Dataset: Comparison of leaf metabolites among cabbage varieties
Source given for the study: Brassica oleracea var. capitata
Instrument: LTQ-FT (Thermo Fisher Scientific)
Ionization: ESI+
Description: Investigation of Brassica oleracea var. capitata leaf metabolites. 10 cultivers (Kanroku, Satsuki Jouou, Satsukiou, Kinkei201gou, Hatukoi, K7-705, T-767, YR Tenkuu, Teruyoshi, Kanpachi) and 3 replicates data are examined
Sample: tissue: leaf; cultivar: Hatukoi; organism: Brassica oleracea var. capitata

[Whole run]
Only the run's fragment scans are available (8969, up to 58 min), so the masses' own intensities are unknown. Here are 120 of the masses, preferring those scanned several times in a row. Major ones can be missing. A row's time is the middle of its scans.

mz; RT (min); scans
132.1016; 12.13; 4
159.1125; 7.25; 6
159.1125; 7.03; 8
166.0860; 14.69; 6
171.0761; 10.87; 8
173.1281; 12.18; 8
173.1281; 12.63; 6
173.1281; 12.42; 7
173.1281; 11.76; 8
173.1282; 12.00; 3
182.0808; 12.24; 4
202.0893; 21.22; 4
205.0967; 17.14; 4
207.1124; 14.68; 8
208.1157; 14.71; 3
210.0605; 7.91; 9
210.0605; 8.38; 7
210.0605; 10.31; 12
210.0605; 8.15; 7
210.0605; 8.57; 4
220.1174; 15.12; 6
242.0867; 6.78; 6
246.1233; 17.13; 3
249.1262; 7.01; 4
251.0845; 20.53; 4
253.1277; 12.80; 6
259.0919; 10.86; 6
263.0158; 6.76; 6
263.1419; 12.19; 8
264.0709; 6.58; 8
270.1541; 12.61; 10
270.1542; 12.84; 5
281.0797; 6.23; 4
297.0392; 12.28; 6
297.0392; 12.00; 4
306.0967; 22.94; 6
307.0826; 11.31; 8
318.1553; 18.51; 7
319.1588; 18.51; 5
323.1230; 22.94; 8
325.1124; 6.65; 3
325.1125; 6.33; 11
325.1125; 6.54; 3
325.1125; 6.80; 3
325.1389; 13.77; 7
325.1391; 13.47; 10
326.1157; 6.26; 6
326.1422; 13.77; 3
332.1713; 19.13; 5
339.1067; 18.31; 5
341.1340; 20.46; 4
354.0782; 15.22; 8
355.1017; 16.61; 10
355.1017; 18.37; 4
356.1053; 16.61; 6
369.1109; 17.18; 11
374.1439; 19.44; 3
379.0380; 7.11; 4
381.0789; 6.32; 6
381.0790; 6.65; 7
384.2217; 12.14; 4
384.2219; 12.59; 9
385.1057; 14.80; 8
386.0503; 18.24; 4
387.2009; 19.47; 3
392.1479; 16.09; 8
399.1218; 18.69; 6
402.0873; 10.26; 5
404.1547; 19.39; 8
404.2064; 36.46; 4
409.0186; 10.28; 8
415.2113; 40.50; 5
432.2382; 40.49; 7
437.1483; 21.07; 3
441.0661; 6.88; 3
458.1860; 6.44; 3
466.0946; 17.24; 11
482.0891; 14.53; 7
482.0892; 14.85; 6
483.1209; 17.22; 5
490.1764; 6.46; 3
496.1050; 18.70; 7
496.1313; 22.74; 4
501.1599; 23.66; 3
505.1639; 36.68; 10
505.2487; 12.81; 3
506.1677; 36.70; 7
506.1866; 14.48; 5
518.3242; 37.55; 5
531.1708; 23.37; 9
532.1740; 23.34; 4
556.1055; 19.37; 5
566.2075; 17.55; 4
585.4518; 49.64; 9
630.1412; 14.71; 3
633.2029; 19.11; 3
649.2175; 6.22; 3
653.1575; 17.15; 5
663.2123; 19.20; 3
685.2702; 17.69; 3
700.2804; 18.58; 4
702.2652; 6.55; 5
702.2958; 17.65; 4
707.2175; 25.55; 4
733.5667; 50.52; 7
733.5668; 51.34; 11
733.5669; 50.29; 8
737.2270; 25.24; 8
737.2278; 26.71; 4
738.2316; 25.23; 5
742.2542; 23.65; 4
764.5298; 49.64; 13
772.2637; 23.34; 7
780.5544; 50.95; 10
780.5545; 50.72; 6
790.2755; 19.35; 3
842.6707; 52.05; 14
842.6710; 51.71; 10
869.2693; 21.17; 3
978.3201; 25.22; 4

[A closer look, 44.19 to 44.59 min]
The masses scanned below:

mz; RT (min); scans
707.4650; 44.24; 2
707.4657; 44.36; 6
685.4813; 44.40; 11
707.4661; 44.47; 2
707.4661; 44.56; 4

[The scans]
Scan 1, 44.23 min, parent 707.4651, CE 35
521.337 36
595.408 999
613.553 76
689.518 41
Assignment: A weak lead: PA 35:3, C38H69O8P, [M+Na]+. Another ion of the same compound would help confirm this.

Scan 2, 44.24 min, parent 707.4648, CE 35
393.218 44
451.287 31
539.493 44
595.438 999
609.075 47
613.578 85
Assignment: A weak lead: PA 35:3, C38H69O8P, [M+Na]+. Another ion of the same compound would help confirm this.

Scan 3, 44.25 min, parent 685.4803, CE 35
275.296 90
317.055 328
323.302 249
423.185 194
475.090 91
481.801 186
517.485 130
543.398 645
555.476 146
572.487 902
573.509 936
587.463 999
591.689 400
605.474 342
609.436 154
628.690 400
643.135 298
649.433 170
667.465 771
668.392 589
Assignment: Best ion formula, uncertain: C38H70O8P+. A better scan would help confirm this.

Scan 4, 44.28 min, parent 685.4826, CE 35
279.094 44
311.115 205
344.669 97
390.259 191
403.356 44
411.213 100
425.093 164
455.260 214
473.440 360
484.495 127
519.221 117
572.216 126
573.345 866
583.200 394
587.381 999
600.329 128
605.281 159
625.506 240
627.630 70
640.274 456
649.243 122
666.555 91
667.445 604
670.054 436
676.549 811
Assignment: Best ion formula, uncertain: C38H70O8P+. A better scan would help confirm this. Some main peaks are unassigned, so the spectrum may be mixed.

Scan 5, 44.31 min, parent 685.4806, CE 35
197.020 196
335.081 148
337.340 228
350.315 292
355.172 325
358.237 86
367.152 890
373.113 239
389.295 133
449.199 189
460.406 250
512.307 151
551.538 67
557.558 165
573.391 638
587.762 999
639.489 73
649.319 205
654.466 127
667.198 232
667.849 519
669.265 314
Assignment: Best ion formula, uncertain: C38H70O8P+. A better scan would help confirm this.

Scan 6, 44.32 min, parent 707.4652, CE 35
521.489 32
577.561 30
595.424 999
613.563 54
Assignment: A weak lead: PA 35:3, C38H69O8P, [M+Na]+. Another ion of the same compound would help confirm this.

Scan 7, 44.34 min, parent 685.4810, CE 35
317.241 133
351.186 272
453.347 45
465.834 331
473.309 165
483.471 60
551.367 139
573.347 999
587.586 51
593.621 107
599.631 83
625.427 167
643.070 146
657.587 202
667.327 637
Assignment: Best ion formula, uncertain: C38H70O8P+. A better scan would help confirm this. Some main peaks are unassigned, so the spectrum may be mixed.

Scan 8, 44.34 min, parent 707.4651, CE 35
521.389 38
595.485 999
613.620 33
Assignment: A weak lead: PA 35:3, C38H69O8P, [M+Na]+. Another ion of the same compound would help confirm this.

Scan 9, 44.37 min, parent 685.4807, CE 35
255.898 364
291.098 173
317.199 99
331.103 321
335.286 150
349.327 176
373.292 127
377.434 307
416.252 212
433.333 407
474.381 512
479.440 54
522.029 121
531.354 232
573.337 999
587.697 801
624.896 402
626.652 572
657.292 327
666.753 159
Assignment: Best ion formula, uncertain: C38H70O8P+. A better scan would help confirm this. Some main peaks are unassigned, so the spectrum may be mixed.

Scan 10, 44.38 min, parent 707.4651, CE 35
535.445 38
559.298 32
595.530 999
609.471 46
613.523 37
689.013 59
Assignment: Best ion formula, uncertain: C38H69NaO8P+. Another ion of the same compound would help confirm this. Some main peaks are unassigned, so the spectrum may be mixed.

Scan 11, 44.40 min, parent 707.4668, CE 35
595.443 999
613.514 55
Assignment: A weak lead: PA 35:3, C38H69O8P, [M+Na]+. Another ion of the same compound would help confirm this.
Annotated peaks: m/z 595.443 C33H65NaO5P+

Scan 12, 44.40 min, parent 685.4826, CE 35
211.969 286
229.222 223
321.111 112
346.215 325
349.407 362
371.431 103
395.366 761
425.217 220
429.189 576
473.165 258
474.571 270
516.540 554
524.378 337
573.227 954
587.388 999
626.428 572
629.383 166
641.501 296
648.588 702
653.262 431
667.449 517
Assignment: Best ion formula, uncertain: C38H70O8P+. A better scan would help confirm this. Some main peaks are unassigned, so the spectrum may be mixed.

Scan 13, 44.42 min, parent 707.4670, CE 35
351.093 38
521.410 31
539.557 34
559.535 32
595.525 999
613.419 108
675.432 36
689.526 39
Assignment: Best ion formula, uncertain: C38H69NaO8P+. Another ion of the same compound would help confirm this. Some main peaks are unassigned, so the spectrum may be mixed.

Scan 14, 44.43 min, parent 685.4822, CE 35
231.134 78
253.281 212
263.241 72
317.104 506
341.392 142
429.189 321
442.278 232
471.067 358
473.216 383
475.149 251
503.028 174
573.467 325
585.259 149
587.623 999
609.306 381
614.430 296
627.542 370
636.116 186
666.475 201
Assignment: Best ion formula, uncertain: C38H70O8P+. A better scan would help confirm this. Some main peaks are unassigned, so the spectrum may be mixed.

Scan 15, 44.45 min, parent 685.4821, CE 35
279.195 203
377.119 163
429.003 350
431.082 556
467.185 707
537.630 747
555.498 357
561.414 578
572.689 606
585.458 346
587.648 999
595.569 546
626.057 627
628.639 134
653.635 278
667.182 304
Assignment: Best ion formula, uncertain: C38H70O8P+. A better scan would help confirm this. Some main peaks are unassigned, so the spectrum may be mixed.

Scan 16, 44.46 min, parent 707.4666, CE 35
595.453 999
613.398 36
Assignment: Best ion formula, uncertain: C38H69NaO8P+. Another ion of the same compound would help confirm this.

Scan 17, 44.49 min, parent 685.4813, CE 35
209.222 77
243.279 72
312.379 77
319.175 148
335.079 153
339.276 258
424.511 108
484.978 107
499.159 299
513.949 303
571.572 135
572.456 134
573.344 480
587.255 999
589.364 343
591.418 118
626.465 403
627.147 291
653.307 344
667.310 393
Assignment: Best ion formula, uncertain: C38H70O8P+. A better scan would help confirm this. Some main peaks are unassigned, so the spectrum may be mixed.

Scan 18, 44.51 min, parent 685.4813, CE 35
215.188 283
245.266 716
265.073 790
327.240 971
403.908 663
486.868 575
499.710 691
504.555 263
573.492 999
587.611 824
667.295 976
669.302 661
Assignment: Best ion formula, uncertain: C38H70O8P+. A better scan would help confirm this. Some main peaks are unassigned, so the spectrum may be mixed.

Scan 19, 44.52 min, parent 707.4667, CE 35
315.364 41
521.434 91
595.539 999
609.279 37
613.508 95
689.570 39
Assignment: Best ion formula, uncertain: C38H69NaO8P+. Another ion of the same compound would help confirm this. Some main peaks are unassigned, so the spectrum may be mixed.

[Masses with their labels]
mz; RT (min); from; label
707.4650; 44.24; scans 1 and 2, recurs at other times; tentatively PA 35:3, C38H69O8P [M+Na]+ (perhaps background, or a peak's tail)
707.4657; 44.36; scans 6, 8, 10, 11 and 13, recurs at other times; tentatively PA 35:3, C38H69O8P [M+Na]+ (perhaps background, or a peak's tail)
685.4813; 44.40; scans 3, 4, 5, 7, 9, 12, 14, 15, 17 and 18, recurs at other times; tentatively C38H70O8P+ (perhaps background, or a peak's tail)
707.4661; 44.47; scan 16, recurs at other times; tentatively C38H69NaO8P+ (perhaps background, or a peak's tail)
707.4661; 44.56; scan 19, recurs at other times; tentatively C38H69NaO8P+ (the spectrum may be mixed) (perhaps background, or a peak's tail)